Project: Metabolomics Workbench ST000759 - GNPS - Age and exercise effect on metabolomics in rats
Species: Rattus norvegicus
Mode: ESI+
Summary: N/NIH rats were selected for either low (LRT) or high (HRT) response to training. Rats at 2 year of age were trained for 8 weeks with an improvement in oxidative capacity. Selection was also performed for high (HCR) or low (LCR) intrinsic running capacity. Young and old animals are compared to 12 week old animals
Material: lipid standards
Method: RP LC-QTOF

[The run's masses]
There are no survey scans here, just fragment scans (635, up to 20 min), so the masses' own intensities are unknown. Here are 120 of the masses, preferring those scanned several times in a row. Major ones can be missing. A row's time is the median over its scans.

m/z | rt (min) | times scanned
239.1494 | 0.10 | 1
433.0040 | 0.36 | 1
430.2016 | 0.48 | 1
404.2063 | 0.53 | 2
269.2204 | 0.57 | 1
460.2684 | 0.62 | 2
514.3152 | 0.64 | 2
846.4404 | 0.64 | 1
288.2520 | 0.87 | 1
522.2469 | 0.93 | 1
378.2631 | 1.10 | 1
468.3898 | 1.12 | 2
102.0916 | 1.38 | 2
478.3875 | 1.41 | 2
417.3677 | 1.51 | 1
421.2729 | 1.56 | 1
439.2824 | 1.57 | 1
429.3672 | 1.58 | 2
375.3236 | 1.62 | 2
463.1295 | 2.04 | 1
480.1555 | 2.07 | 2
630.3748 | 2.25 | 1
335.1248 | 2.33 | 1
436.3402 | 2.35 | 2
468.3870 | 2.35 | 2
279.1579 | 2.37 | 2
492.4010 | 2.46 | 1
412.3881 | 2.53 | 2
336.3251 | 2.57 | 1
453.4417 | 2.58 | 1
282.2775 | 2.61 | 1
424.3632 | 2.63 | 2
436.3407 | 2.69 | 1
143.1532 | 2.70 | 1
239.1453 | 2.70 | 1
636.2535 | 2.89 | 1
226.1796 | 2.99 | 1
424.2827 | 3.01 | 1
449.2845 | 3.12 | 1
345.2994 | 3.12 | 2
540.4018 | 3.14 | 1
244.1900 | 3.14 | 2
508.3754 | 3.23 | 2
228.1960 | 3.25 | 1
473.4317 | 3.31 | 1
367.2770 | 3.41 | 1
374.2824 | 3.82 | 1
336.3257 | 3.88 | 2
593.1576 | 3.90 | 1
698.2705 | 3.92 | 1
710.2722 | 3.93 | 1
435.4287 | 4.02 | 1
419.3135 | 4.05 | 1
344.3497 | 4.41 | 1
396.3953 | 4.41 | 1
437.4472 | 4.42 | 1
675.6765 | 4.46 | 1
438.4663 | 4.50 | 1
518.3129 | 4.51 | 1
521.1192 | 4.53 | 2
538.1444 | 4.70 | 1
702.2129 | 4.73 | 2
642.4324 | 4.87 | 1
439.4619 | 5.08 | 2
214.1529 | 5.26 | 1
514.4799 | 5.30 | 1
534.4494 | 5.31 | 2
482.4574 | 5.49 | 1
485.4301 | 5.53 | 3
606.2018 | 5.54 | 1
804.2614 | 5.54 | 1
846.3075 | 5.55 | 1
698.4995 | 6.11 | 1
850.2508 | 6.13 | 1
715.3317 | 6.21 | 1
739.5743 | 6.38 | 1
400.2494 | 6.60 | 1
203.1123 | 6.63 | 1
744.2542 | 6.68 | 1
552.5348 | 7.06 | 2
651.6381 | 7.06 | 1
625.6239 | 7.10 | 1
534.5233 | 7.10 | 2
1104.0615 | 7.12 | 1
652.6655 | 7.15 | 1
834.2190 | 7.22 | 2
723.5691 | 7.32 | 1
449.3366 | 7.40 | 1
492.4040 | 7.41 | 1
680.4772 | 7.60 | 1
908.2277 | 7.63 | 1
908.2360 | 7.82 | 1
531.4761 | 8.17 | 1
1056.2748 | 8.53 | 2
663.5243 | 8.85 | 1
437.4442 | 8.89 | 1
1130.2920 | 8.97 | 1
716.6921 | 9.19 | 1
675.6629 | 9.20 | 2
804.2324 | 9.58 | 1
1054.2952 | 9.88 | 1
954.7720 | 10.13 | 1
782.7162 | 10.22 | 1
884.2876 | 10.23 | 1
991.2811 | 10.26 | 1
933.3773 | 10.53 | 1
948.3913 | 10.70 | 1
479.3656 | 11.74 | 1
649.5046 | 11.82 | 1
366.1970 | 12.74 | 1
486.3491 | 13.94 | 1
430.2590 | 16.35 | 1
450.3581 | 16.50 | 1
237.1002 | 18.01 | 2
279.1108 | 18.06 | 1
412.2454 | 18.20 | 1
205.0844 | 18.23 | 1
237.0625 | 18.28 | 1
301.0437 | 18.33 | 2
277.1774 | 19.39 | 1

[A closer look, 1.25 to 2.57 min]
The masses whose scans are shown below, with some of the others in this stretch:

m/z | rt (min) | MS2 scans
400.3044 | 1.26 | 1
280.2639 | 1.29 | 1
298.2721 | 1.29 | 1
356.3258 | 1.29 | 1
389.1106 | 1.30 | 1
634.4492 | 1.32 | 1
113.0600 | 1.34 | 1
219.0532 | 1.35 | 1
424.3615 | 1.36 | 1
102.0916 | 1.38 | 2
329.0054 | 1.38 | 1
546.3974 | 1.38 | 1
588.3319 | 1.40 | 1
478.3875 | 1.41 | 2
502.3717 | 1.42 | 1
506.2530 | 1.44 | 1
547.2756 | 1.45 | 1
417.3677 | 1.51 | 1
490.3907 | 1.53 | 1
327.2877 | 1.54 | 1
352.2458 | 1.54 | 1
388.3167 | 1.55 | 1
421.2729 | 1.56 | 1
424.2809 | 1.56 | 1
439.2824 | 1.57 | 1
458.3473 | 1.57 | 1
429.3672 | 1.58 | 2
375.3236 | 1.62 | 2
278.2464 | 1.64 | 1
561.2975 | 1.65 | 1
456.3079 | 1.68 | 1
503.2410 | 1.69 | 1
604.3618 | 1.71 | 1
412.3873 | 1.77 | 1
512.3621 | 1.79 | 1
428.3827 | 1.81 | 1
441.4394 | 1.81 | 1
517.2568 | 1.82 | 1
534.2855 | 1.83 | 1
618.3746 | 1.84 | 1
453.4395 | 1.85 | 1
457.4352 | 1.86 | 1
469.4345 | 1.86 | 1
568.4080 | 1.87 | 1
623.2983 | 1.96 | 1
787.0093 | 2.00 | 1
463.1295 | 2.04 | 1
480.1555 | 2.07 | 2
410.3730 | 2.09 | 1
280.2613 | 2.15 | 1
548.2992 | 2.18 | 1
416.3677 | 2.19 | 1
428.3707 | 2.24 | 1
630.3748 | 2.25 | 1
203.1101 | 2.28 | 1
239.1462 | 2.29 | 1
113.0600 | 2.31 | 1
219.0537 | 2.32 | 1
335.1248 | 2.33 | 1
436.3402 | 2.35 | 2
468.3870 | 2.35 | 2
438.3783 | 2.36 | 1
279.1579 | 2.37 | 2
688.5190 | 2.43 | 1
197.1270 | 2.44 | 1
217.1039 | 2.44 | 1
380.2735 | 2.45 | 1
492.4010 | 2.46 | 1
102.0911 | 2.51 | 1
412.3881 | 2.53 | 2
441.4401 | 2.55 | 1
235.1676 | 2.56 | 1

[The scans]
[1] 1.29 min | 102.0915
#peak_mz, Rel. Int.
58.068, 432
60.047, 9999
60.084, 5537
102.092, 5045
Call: Tentative composition C5H12NO+.

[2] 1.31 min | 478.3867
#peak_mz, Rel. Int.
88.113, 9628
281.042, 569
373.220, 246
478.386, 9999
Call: Tentative composition C29H52NO4+. Class: Steroids and steroid derivatives.
Annotated peaks: 88.113 = C5H14N+; 478.386 = C29H52NO4+ precursor

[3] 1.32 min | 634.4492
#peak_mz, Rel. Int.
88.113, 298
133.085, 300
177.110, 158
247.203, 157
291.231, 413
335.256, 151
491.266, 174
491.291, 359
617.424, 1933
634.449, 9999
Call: Tentatively Nonoxynol-9, CCCCCCCCCc1ccc(OCCOCCOCCOCCOCCOCCOCCOCCOCCO)cc1 (C33H60O10, [M+NH4]+). Class: Phenol ethers.
Annotated peaks: 133.085 = C6H13O3+; 177.110 = C8H17O4+; 247.203 = C17H27O+; 291.231 = C19H31O2+; 335.256 = C21H35O3+; 491.291 = C24H43O10+; 617.424 = C33H61O10+ (loss of NH3); 634.449 = C33H64NO10+ precursor
Possible structures for C33H60O10 [M+NH4]+ (probability): 64% Nonoxynol-9, CCCCCCCCCc1ccc(OCCOCCOCCOCCOCCOCCOCCOCCOCCO)cc1; 7% CCC(C)CCC(CC)c1ccc(OCCOCCOCCOCCOCCOCCOCCOCCOCCO)cc1; 6% CCC(C)CC(C)(CC)c1ccc(OCCOCCOCCOCCOCCOCCOCCOCCOCCO)cc1; 4% CCCCCCC(C)(C)c1ccc(OCCOCCOCCOCCOCCOCCOCCOCCOCCO)cc1; 19% other

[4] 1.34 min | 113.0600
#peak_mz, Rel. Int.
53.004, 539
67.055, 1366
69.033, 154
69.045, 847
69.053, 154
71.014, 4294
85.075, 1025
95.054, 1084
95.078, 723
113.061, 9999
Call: Tentative composition C6H9O2+.
Annotated peaks: 67.055 = C5H7+ (loss of CH2O2); 71.014 = C3H3O2+ (loss of C3H6); 113.061 = C6H9O2+ precursor
Possible structures for C6H8O2 [M+H]+ (probability): 14% 2-methyl-2,3-dihydropyran-4-one, CC1CC(=O)C=CO1; 4% propyl prop-2-ynoate, C#CC(=O)OCCC (in silico); 82% other

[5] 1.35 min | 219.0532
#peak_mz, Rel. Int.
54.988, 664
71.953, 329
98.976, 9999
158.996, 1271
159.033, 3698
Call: Precursor loses C2H4O2 to 159.033. Formula candidates: C6H11N4O3S+, score 0.14.

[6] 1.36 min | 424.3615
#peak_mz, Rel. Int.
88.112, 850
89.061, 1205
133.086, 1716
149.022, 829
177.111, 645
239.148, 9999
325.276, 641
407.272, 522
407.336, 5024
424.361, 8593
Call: Tentative composition C22H50NO6+.
Annotated peaks: 239.148 = C10H23O6+; 325.276 = C20H37O3+; 407.336 = C22H47O6+ (loss of NH3); 424.361 = C22H50NO6+ precursor
Possible structures for C22H46O6 [M+NH4]+ (probability): 19% Laureth-5, CCCCCCCCCCCCOCCOCCOCCOCCOCCO; 81% other

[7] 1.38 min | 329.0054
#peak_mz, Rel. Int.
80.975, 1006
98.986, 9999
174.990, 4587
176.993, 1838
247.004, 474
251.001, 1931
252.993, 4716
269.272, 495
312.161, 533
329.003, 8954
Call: Formula candidates: C9H12N2NaO6P2+, score 0.11. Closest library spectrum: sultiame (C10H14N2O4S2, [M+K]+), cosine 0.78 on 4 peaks; too weak to name it.

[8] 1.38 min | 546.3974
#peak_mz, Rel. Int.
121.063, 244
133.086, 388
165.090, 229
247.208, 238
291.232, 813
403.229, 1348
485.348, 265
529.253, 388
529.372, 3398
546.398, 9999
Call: C29H56NO8+; most likely C29H52O8 as [M+NH4]+. No structure assigned. Class: Benzene and substituted derivatives.
Annotated peaks: 121.063 = C8H9O+; 165.090 = C10H13O2+; 247.208 = C17H27O+; 291.232 = C19H31O2+; 403.229 = C20H35O8+; 485.348 = C27H49O7+ (loss of C2H7NO); 529.372 = C29H53O8+ (loss of NH3); 546.398 = C29H56NO8+ precursor
Possible structures for C29H52O8 [M+NH4]+ (probability): 31% CCCCCCC(C)(C)c1ccc(OCCOCCOCCOCCOCCOCCOCCO)cc1; 15% CCCCCCCCCc1ccc(OCCOCCOCCOCCOCCOCCOCCO)cc1; 5% CCC(C)CCC(CC)c1ccc(OCCOCCOCCOCCOCCOCCOCCO)cc1; 4% CC(C)CCCCCCc1ccc(OCCOCCOCCOCCOCCOCCOCCO)cc1; 45% other

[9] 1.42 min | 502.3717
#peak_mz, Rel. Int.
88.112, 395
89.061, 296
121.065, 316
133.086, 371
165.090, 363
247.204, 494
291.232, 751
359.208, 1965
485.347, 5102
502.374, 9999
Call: C27H52NO7+; most likely C27H48O7 as [M+NH4]+. No structure assigned.
Annotated peaks: 121.065 = C8H9O+; 165.090 = C10H13O2+; 247.204 = C17H27O+; 359.208 = C18H31O7+; 485.347 = C27H49O7+ (loss of NH3); 502.374 = C27H52NO7+ precursor
Possible structures for C27H48O7 [M+NH4]+ (probability): 13% CCCCCCC(C)(C)c1ccc(OCCOCCOCCOCCOCCOCCO)cc1; 12% CCCCCCCCCc1ccc(OCCOCCOCCOCCOCCOCCO)cc1; 75% other

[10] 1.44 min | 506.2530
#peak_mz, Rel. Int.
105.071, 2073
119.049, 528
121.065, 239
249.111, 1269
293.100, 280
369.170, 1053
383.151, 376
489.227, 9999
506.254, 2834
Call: Tentative composition C30H36NO6+.
Annotated peaks: 105.071 = C8H9+; 119.049 = C8H7O+; 249.111 = C14H17O4+; 369.170 = C22H25O5+; 489.227 = C30H33O6+ (loss of NH3); 506.254 = C30H36NO6+ precursor

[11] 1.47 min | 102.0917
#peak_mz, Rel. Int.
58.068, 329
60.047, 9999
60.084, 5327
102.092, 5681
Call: Tentative composition C5H12NO+.

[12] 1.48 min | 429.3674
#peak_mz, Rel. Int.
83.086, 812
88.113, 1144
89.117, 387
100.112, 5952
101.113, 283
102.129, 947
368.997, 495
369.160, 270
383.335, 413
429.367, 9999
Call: By mass alone: 102.129 C6H16N+, 100.112 C6H14N+, 88.113 C5H14N+, 83.086 C6H11+. Formula candidates: C24H49N2O4+, score 0.36.

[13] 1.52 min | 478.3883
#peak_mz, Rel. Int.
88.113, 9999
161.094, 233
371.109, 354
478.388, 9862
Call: Ion formula C29H52NO4+; adduct and structure open.
Annotated peaks: 88.113 = C5H14N+; 478.388 = C29H52NO4+ precursor

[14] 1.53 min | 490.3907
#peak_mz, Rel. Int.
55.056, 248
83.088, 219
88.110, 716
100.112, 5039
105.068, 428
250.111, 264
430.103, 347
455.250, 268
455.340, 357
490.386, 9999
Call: C30H52NO4+; most likely C30H51NO4 as [M+H]+. No structure assigned.
Annotated peaks: 55.056 = C4H7+; 100.112 = C6H14N+; 250.111 = C13H16NO4+; 490.386 = C30H52NO4+ precursor

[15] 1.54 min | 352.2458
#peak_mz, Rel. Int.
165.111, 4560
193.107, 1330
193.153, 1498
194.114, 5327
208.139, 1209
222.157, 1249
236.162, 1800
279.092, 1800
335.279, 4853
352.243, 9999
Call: Ion formula C18H35NNaO4+; adduct and structure open. Another ion of the same compound would help confirm this.
Annotated peaks: 165.111 = C7H17O4+; 194.114 = C9H17NNaO2+; 236.162 = C12H23NNaO2+; 352.243 = C18H35NNaO4+ precursor

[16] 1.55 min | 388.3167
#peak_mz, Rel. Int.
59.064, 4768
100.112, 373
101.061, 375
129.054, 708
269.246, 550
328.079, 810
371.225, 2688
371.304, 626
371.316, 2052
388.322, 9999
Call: By mass alone: 101.061 C5H9O2+, 100.112 C6H14N+.

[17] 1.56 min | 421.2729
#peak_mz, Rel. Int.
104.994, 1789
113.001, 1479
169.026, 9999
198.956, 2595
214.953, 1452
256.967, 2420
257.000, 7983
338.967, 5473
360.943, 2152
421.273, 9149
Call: Tentative composition C21H42O6P+. Another ion of the same compound would help confirm this.

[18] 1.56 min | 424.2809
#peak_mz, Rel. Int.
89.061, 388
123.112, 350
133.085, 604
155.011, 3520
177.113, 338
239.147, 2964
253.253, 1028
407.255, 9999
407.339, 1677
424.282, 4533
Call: Precursor loses NH3 to 407.255. Formula candidates: C20H43NO6P+, score 0.46.

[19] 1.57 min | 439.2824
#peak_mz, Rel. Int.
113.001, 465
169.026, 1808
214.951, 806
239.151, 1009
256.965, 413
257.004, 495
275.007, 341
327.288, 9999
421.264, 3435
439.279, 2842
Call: C21H44O7P+; most likely C21H43O7P as [M+H]+. No structure assigned.
Annotated peaks: 113.001 = CH6O4P+; 169.026 = C4H10O5P+; 327.288 = C20H39O3+; 439.279 = C21H44O7P+ precursor
Possible structures for C21H43O7P [M+H]+ (probability): 17% CCCCCCCCCCCCCCCCC(=O)OCC(O)COP(=O)(O)OC (in silico); 83% other

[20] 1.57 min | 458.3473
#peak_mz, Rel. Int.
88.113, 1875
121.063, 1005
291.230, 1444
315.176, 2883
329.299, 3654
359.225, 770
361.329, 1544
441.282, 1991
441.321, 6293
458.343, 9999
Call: Ion formula C25H48NO6+; adduct and structure open. A better scan would help confirm this.

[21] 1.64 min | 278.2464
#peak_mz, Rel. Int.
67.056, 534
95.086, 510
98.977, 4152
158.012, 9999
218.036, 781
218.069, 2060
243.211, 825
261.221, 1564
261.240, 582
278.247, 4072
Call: Tentative composition C18H32NO+. Much of the strong signal is not assigned to this ion.

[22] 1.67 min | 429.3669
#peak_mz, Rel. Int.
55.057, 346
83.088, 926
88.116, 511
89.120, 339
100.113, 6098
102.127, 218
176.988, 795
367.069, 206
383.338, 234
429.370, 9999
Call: By mass alone: 100.113 C6H14N+. Formula candidates: C24H49N2O4+, score 0.13.

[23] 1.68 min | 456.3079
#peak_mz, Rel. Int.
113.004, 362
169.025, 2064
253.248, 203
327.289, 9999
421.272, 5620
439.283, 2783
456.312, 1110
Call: Tentative composition C21H47NO7P+. Another ion of the same compound would help confirm this.
Annotated peaks: 169.025 = C4H10O5P+; 327.289 = C20H39O3+; 421.272 = C21H42O6P+ (loss of H2O + NH3); 439.283 = C21H44O7P+ (loss of NH3); 456.312 = C21H47NO7P+ precursor

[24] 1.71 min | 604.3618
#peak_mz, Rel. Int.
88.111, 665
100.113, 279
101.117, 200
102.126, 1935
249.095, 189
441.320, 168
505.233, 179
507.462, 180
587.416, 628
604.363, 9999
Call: By mass alone: 102.126 C6H16N+, 100.113 C6H14N+, 88.111 C5H14N+.

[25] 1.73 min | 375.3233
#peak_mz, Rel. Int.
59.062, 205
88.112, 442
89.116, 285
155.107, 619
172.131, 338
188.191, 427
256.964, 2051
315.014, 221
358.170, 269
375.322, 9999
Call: By mass alone: 88.112 C5H14N+, 59.062 C2H7N2+.

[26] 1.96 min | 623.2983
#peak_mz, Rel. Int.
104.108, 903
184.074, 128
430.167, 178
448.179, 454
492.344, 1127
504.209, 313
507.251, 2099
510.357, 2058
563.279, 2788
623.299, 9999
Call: Precursor loses C2H4O2 to 563.279. By mass alone: 104.108 C5H14NO+.

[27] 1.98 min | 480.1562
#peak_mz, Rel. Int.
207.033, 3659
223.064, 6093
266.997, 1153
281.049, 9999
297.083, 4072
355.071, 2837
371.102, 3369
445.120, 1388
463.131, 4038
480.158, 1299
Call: Precursor loses NH3 to 463.131, H2O + NH3 to 445.120.

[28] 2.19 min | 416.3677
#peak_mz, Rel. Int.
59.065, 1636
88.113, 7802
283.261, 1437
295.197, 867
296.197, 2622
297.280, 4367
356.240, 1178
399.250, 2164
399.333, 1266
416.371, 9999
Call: By mass alone: 88.113 C5H14N+.

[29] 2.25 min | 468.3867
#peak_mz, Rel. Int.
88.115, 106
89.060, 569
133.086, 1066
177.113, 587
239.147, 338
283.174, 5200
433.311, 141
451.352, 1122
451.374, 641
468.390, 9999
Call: C24H54NO7+; most likely C24H50O7 as [M+NH4]+. No structure assigned. Class: Organooxygen compounds.
Annotated peaks: 239.147 = C10H23O6+; 283.174 = C12H27O7+; 468.390 = C24H54NO7+ precursor
Possible structures for C24H50O7 [M+NH4]+ (probability): 19% Hexaethylene glycol monododecyl ether, CCCCCCCCCCCCOCCOCCOCCOCCOCCOCCO; 8% CCCCCCCCCCC(C)OCCOCCOCCOCCOCCOCCO (in silico); 73% other

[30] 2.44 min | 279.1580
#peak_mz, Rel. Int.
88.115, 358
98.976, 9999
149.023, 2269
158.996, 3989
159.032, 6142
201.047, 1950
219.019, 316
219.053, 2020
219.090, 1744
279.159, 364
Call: Tentative composition C16H23O4+. May be an in-source fragment. Much of the strong signal is not assigned to this ion.

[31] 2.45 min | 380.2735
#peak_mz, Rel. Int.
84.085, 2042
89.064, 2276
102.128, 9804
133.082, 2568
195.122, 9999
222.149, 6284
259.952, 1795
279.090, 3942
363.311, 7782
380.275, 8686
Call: By mass alone: 102.128 C6H16N+.

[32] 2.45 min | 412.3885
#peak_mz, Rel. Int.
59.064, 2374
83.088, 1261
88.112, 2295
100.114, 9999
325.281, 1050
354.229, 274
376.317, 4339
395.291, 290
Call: By mass alone: 100.114 C6H14N+, 88.112 C5H14N+.

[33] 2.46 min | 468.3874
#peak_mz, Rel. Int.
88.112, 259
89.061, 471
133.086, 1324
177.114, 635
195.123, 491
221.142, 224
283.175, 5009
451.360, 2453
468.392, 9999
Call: [M+NH4]+ of C24H50O7; a weak lead is Hexaethylene glycol monododecyl ether, CCCCCCCCCCCCOCCOCCOCCOCCOCCOCCO or something close to it. Class: Organooxygen compounds.
Annotated peaks: 195.123 = C8H19O5+; 283.175 = C12H27O7+; 451.360 = C24H51O7+ (loss of NH3); 468.392 = C24H54NO7+ precursor
Possible structures for C24H50O7 [M+NH4]+ (probability): 27% Hexaethylene glycol monododecyl ether, CCCCCCCCCCCCOCCOCCOCCOCCOCCOCCO; 4% CCCCCCCCCCC(C)OCCOCCOCCOCCOCCOCCO (in silico); 3% CCCCCCCC(CCCC)OCCOCCOCCOCCOCCOCCO; 66% other

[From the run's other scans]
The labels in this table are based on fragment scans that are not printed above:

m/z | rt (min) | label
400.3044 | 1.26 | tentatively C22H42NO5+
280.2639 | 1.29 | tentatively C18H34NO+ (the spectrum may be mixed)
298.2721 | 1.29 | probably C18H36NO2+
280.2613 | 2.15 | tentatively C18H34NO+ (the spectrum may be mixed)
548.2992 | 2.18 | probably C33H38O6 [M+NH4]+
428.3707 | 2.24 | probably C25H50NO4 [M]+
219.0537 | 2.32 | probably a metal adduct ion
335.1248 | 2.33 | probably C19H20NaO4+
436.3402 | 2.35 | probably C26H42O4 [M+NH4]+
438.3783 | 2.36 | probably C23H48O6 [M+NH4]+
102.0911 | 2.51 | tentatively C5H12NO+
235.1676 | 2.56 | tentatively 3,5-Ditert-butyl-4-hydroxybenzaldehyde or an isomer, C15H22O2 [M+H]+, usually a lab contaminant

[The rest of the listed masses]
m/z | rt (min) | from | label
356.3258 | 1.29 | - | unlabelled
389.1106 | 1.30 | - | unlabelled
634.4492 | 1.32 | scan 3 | tentatively Nonoxynol-9, C33H60O10 [M+NH4]+, usually a lab contaminant
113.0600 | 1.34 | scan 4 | tentatively C6H9O2+
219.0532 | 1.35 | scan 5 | unlabelled
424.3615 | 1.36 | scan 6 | tentatively C22H50NO6+
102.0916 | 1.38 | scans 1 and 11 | tentatively C5H12NO+
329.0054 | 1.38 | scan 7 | unlabelled
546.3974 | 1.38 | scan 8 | probably C29H52O8 [M+NH4]+
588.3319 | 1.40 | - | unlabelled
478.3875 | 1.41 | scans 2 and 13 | tentatively C29H52NO4+
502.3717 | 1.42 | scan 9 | probably C27H48O7 [M+NH4]+
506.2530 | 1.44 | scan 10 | tentatively C30H36NO6+
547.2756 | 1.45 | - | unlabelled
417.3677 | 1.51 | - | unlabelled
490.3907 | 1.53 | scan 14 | probably C30H51NO4 [M+H]+
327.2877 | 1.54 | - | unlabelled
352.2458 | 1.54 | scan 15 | probably C18H35NNaO4+
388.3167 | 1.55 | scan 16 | unlabelled
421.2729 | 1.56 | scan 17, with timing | probably [M+H-H2O]+ of the molecule that gives 439.2824 (C21H43O7P)
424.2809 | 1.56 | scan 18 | unlabelled
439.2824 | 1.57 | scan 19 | probably C21H43O7P [M+H]+
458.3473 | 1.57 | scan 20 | probably C25H48NO6+
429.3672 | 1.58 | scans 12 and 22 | unlabelled
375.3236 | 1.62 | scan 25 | unlabelled
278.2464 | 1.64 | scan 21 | tentatively C18H32NO+ (the spectrum may be mixed)
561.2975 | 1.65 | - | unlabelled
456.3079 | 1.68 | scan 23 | tentatively C21H47NO7P+
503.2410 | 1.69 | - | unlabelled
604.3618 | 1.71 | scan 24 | unlabelled
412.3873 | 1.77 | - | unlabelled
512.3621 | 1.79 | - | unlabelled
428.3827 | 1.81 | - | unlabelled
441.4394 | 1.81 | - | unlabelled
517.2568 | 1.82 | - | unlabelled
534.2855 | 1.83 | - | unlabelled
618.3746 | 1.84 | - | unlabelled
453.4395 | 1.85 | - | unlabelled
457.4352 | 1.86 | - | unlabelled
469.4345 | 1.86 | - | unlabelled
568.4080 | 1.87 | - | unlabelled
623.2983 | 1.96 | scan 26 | unlabelled
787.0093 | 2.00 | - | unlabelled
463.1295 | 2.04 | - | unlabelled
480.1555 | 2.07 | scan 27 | unlabelled
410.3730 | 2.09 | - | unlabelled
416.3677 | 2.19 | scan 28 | unlabelled
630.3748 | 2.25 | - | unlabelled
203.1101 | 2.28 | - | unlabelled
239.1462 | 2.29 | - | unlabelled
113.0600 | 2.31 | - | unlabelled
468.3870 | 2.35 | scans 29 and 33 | tentatively Hexaethylene glycol monododecyl ether or an isomer, C24H50O7 [M+NH4]+, usually a lab contaminant
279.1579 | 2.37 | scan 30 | tentatively C16H23O4+ (the spectrum may be mixed)
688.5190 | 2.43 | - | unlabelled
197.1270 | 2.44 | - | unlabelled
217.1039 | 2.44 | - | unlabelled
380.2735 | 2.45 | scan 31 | unlabelled
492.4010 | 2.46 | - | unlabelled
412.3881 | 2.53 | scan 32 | unlabelled
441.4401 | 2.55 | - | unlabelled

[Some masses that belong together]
- At 1.57 min, 2 masses probably come from one molecule, C21H43O7P: 439.2824 [M+H]+ and 421.2729 [M+H-H2O]+.